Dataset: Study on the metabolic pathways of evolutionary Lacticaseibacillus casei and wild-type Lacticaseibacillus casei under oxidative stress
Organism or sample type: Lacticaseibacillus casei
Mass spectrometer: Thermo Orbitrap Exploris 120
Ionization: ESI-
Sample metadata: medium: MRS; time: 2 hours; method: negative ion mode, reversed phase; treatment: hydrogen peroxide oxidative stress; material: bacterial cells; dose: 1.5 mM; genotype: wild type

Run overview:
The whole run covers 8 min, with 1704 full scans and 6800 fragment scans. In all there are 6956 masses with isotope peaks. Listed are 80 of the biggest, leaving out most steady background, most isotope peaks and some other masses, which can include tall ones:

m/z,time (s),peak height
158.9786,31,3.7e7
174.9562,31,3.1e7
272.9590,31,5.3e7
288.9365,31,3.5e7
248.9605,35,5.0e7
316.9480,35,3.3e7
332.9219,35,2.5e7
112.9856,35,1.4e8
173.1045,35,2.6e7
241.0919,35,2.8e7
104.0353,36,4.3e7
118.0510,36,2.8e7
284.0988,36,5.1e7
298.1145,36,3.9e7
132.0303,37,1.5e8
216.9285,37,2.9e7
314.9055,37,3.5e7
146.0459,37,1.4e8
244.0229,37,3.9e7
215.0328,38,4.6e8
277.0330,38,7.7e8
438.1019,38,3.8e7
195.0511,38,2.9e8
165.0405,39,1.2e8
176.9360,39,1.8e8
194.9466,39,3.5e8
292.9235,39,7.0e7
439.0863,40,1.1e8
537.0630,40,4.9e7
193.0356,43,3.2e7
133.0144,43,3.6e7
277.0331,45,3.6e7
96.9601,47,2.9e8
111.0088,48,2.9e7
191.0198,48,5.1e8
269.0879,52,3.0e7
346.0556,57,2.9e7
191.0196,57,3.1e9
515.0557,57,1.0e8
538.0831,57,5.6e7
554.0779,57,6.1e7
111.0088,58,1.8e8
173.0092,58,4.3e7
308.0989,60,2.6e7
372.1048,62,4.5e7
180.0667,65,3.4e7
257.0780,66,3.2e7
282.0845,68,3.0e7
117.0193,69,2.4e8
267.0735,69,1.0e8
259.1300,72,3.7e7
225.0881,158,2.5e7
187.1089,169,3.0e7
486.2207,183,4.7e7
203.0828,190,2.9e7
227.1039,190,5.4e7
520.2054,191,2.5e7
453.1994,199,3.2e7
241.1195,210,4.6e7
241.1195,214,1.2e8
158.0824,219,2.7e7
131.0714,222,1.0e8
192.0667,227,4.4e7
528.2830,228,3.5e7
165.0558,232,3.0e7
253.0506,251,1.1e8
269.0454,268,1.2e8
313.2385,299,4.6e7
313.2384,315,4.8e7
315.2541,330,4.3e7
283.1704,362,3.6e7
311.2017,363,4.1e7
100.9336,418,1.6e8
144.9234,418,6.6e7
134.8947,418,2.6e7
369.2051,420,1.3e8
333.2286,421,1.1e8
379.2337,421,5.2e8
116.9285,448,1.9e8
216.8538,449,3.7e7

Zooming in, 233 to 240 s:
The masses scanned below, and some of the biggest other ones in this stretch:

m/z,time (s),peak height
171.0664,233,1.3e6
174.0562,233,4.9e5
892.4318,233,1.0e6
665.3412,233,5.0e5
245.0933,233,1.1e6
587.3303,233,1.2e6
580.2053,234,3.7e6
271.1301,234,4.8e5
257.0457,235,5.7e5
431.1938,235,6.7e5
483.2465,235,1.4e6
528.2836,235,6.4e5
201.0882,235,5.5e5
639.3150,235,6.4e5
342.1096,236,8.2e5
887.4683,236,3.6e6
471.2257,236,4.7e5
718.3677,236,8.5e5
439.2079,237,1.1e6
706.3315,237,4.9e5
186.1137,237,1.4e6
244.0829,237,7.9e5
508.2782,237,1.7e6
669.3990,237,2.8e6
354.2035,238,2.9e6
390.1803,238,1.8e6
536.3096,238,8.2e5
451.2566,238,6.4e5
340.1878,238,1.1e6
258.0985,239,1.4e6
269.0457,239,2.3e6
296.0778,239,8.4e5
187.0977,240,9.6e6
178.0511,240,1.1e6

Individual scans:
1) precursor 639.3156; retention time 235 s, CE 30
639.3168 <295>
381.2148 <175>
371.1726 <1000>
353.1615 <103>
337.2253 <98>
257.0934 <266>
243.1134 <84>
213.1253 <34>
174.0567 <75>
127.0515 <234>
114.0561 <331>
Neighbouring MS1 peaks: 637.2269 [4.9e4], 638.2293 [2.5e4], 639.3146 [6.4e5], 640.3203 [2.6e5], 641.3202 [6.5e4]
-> Likely formula C32H44N6O8 ([M-H]-, ion C32H43N6O8-).
Structure candidates for C32H44N6O8 [M-H]-, most likely first:
CC(NC(=O)C1CCCN1C(=O)C(Cc1ccccc1)NC(=O)C1CCC(=O)N1)C(=O)NC(C(=O)N1CCCC1C(=O)O)C(C)C (in silico): 19%
something else: 81%
Annotated peaks:
114.0561 = C5H8NO2-
127.0515 = C5H7N2O2-
174.0567 = C10H8NO2-
243.1134 = C14H15N2O2-
257.0934 = C14H13N2O3-
337.2253 = C17H29N4O3-
371.1726 = C19H23N4O4-
381.2148 = C18H29N4O5-
639.3168 = C32H43N6O8- precursor

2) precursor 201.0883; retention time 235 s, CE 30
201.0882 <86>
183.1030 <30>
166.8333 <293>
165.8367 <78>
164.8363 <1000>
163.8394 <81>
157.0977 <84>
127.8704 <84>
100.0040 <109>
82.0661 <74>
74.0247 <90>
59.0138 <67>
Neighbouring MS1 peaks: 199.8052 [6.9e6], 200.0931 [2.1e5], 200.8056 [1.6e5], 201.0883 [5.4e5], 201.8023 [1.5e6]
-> Likely formula C8H14N2O4 ([M-H]-, ion C8H13N2O4-). Some main peaks are unassigned, so the spectrum may be mixed. The spectrum may be mixed.

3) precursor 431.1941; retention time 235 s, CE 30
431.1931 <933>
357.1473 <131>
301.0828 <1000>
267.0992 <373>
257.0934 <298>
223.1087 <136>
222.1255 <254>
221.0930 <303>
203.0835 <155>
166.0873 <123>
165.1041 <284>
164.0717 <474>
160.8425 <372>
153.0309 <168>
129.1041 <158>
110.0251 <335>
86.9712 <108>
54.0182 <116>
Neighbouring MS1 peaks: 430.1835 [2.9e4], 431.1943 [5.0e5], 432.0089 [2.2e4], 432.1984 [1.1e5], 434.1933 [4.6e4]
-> Best ion formula, uncertain: C21H27N4O6-.
Annotated peaks:
110.0251 = C5H4NO2-
129.1041 = C6H13N2O-
153.0309 = C6H5N2O3-
164.0717 = C9H10NO2-
165.1041 = C9H13N2O-
166.0873 = C9H12NO2-
203.0835 = C11H11N2O2-
221.0930 = C11H13N2O3-
222.1255 = C11H16N3O2-
223.1087 = C11H15N2O3-
257.0934 = C14H13N2O3-
267.0992 = C12H15N2O5-
301.0828 = C15H13N2O5-
431.1931 = C21H27N4O6- precursor

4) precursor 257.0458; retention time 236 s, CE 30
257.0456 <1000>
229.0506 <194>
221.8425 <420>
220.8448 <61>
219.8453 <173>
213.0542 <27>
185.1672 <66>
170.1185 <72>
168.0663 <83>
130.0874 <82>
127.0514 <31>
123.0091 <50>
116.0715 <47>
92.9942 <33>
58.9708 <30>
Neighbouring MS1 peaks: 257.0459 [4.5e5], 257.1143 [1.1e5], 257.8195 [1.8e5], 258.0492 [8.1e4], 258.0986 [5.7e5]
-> Likely formula C14H10O5 ([M-H]-, ion C14H9O5-).

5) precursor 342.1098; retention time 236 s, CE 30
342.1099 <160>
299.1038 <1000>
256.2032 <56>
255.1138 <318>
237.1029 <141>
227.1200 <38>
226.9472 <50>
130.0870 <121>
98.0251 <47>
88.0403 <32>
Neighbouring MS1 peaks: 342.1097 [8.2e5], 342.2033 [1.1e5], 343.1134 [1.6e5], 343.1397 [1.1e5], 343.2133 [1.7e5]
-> Likely formula C17H17N3O5 ([M-H]-, ion C17H16N3O5-).
Annotated peaks:
98.0251 = C4H4NO2-
237.1029 = C15H13N2O-
255.1138 = C15H15N2O2- (loss of C2HNO3)
299.1038 = C16H15N2O4- (loss of HNCO)
342.1099 = C17H16N3O5- precursor

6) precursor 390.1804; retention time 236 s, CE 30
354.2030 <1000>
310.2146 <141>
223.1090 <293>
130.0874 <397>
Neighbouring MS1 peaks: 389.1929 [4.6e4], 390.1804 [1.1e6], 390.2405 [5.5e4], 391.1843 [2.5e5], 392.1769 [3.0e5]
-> Likely formula C17H29N3O5 ([M+Cl]-, ion C17H29ClN3O5-).
Annotated peaks:
130.0874 = C6H12NO2-
223.1090 = C11H15N2O3-
310.2146 = C16H28N3O3- (loss of CHClO2)
354.2030 = C17H28N3O5- (loss of HCl)

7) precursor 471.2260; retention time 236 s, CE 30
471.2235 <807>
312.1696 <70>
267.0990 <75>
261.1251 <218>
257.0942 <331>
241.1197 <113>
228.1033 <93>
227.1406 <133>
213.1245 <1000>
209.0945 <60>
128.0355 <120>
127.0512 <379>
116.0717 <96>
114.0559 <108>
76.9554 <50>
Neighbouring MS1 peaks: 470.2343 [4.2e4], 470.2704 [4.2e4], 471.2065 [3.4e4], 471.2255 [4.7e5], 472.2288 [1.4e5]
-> Small ions: 128.0355 C5H6NO3-, 127.0512 C5H7N2O2-, 116.0717 C5H10NO2-, 114.0559 C5H8NO2-.

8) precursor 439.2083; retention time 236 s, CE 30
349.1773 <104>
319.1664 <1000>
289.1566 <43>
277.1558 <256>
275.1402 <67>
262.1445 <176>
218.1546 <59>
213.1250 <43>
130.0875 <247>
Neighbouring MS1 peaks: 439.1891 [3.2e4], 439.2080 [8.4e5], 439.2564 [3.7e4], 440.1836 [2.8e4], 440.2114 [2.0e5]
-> Tentative formulas, best first: C21H31N2O8-, score 0.52. If right, neutral C21H32N2O8, [M-H]-. If C21H31N2O8-: fragment formulas: 349.1773 C18H25N2O5-, 319.1664 C17H23N2O4-, 289.1566 C16H21N2O3-, 277.1558 C15H21N2O3-, 275.1402 C15H19N2O3-, 262.1445 C15H20NO3-, 218.1546 C14H20NO-, 213.1250 C10H17N2O3-, 130.0875 C6H12NO2-. Precursor loses C6H10O5 to 277.1558.

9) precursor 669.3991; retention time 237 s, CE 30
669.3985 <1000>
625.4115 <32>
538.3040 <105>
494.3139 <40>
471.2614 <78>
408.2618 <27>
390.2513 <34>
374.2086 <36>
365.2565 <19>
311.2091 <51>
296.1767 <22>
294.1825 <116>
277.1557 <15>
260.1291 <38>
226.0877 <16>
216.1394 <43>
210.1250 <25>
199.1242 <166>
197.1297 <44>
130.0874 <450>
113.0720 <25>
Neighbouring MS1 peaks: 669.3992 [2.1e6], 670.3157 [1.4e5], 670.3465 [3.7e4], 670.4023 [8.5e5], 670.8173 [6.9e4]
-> Ion formula C35H53N6O7-; adduct and structure open. Likely class: Polypeptides.
Annotated peaks:
113.0720 = C5H9N2O-
130.0874 = C6H12NO2-
197.1297 = C10H17N2O2-
199.1242 = C13H15N2-
210.1250 = C10H16N3O2-
216.1394 = C14H18NO-
260.1291 = C15H18NO3-
294.1825 = C15H24N3O3-
296.1767 = C18H22N3O-
311.2091 = C15H27N4O3-
365.2565 = C19H33N4O3-
374.2086 = C20H28N3O4-
390.2513 = C20H32N5O3-
408.2618 = C20H34N5O4-
471.2614 = C25H35N4O5-
538.3040 = C29H40N5O5-
669.3985 = C35H53N6O7- precursor

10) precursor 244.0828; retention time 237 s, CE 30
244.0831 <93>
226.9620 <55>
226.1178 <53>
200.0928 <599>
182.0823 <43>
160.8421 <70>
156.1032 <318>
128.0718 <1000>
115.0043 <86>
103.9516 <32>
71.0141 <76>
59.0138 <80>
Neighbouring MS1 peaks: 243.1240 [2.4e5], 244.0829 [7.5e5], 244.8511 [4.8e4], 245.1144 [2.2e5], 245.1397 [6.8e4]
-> Likely formula C10H15NO6 ([M-H]-, ion C10H14NO6-).
Structure candidates for C10H15NO6 [M-H]-, most likely first:
O=C(O)CC(C(=O)O)N1CCCCC1C(=O)O (in silico): 17%
something else: 83%
Annotated peaks:
59.0138 = C2H3O2-
71.0141 = C3H3O2-
115.0043 = C4H3O4-
128.0718 = C6H10NO2-
156.1032 = C8H14NO2- (loss of C2O4)
182.0823 = C9H12NO3- (loss of CH2O3)
200.0928 = C9H14NO4- (loss of CO2)
244.0831 = C10H14NO6- precursor

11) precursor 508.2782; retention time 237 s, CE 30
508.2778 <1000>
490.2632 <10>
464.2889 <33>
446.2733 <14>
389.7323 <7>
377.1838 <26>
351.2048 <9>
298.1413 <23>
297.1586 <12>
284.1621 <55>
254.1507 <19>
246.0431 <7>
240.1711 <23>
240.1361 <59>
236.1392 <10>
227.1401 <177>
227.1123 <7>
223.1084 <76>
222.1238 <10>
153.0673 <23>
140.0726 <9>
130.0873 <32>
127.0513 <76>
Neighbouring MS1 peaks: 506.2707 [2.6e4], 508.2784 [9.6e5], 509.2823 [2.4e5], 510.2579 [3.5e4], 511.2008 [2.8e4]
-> Ion formula C24H38N5O7-; adduct and structure open.
Annotated peaks:
127.0513 = C5H7N2O2-
130.0873 = C6H12NO2-
140.0726 = C7H10NO2-
153.0673 = C7H9N2O2-
223.1084 = C11H15N2O3-
227.1401 = C11H19N2O3-
240.1361 = C11H18N3O3-
240.1711 = C12H22N3O2-
254.1507 = C12H20N3O3-
284.1621 = C13H22N3O4-
298.1413 = C13H20N3O5-
351.2048 = C17H27N4O4-
377.1838 = C18H25N4O5-
464.2889 = C23H38N5O5- (loss of CO2)
508.2778 = C24H38N5O7- precursor

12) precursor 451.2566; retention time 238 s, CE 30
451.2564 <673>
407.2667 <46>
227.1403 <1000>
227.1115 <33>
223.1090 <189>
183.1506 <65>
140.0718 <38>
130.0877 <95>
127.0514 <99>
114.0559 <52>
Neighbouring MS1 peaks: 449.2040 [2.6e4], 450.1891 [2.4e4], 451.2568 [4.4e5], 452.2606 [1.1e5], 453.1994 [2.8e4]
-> Likely formula C22H36N4O6 ([M-H]-, ion C22H35N4O6-).
Annotated peaks:
114.0559 = C5H8NO2-
127.0514 = C5H7N2O2-
130.0877 = C6H12NO2-
183.1506 = C10H19N2O-
223.1090 = C11H15N2O3-
227.1403 = C11H19N2O3-
407.2667 = C21H35N4O4- (loss of CO2)
451.2564 = C22H35N4O6- precursor

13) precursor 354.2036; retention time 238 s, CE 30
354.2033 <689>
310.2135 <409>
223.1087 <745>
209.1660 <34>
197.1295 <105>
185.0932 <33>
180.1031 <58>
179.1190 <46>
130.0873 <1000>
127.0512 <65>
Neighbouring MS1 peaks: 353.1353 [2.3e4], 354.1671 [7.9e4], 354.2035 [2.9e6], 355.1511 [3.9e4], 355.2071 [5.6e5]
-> Comes out with scan 6, and together they fit one molecule, C17H29N3O5, as [M+Cl]- there and [M-H]- here. That would make the ion C17H28N3O5-.
Annotated peaks:
127.0512 = C5H7N2O2-
130.0873 = C6H12NO2-
179.1190 = C10H15N2O-
180.1031 = C10H14NO2-
197.1295 = C10H17N2O2-
223.1087 = C11H15N2O3-
310.2135 = C16H28N3O3- (loss of CO2)
354.2033 = C17H28N3O5- precursor

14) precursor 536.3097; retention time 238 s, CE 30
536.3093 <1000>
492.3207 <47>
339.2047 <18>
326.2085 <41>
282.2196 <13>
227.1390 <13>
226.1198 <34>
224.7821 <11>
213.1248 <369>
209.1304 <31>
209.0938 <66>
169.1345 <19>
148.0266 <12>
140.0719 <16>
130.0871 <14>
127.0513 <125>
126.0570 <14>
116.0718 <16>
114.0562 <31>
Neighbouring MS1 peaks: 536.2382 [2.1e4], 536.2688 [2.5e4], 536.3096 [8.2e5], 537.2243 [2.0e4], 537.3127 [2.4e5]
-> Likely formula C26H43N5O7 ([M-H]-, ion C26H42N5O7-).
Annotated peaks:
114.0562 = C5H8NO2-
116.0718 = C5H10NO2-
127.0513 = C5H7N2O2-
140.0719 = C7H10NO2-
169.1345 = C9H17N2O-
209.0938 = C10H13N2O3-
209.1304 = C11H17N2O2-
213.1248 = C10H17N2O3-
226.1198 = C10H16N3O3-
326.2085 = C16H28N3O4-
339.2047 = C16H27N4O4-
492.3207 = C25H42N5O5- (loss of CO2)
536.3093 = C26H42N5O7- precursor

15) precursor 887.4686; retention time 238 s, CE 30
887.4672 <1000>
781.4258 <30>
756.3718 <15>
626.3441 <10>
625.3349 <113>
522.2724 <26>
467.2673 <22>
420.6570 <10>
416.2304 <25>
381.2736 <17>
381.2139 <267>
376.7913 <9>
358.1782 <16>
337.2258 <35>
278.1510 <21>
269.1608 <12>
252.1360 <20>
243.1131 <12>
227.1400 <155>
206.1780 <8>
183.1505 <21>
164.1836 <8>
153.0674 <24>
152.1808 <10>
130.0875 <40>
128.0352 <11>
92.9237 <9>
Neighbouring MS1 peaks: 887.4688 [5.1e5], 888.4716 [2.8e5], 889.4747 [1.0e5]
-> [M-H]- of C46H64N8O10; a weak lead is CCC(C)C(NC(=O)C1CCCN1C(=O)CNC(=O)C1CCCN1C(=O)C(Cc1ccccc1)NC(=O)C1CCCN1C(=O)C(Cc1ccc(O)cc1)NC(=O)C(N)C(C)C)C(=O)O or something close to it.
Structure candidates for C46H64N8O10 [M-H]-, most likely first:
CCC(C)C(NC(=O)C1CCCN1C(=O)CNC(=O)C1CCCN1C(=O)C(Cc1ccccc1)NC(=O)C1CCCN1C(=O)C(Cc1ccc(O)cc1)NC(=O)C(N)C(C)C)C(=O)O: 31%
something else: 69%
Annotated peaks:
128.0352 = C5H6NO3-
130.0875 = C6H12NO2-
153.0674 = C7H9N2O2-
183.1505 = C10H19N2O-
227.1400 = C11H19N2O3-
252.1360 = C12H18N3O3-
269.1608 = C11H25O7-
278.1510 = C14H20N3O3-
337.2258 = C19H31NO4-•
381.2736 = C17H33N8O2-
416.2304 = C21H30N5O4-
625.3349 = C32H45N6O7-
756.3718 = C40H50N7O8-
781.4258 = C39H57N8O9-
887.4672 = C46H63N8O10- precursor

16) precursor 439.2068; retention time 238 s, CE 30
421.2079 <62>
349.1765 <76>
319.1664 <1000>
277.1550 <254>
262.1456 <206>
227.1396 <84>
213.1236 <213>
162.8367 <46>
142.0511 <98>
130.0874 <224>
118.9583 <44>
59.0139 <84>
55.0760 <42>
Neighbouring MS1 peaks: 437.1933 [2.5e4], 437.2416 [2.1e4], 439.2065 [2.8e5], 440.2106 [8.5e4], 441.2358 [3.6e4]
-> Precursor loses C6H10O5 to 277.1550. Small ions: 142.0511 C6H8NO3-, 130.0874 C6H12NO2-, 59.0139 C2H3O2-.

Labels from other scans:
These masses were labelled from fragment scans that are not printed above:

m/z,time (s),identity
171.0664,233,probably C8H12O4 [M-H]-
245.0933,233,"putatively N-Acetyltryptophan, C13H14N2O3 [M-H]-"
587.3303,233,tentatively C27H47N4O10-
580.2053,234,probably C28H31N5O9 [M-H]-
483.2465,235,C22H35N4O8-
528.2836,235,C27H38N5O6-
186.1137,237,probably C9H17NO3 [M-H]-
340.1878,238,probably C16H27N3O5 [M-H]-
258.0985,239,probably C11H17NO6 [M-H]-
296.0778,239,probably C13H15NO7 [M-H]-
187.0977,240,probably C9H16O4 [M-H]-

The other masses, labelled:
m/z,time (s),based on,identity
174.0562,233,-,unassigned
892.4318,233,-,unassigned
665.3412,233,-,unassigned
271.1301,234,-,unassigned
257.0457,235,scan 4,probably C14H10O5 [M-H]-
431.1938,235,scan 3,tentatively C21H27N4O6-
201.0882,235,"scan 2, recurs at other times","probably C8H14N2O4 [M-H]- (the spectrum may be mixed) (perhaps background, or a peak's tail)"
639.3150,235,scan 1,probably C32H44N6O8 [M-H]-
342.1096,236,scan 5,probably C17H17N3O5 [M-H]-
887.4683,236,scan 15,"tentatively CCC(C)C(NC(=O)C1CCCN1C(=O)CNC(=O)C1CCCN1C(=O)C(Cc1ccccc1)NC(=O)C1CCCN1C(=O)C(Cc1ccc(O)cc1)NC(=O)C(N)C(C)C)C(=O)O or an isomer, C46H64N8O10 [M-H]-"
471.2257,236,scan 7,unassigned
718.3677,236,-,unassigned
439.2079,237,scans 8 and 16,unassigned
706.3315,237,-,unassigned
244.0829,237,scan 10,probably C10H15NO6 [M-H]-
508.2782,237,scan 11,C24H38N5O7-
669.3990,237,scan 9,C35H53N6O7-
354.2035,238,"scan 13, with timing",probably [M-H]- of the molecule that gives 390.1803 (C17H29N3O5)
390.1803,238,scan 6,probably C17H29N3O5 [M+Cl]-
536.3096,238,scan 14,probably C26H43N5O7 [M-H]-
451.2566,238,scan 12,probably C22H36N4O6 [M-H]-
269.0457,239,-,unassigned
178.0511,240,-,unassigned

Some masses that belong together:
- At 238 s, 2 masses probably come from one molecule, C17H29N3O5: 390.1803 [M+Cl]- and 354.2035 [M-H]-.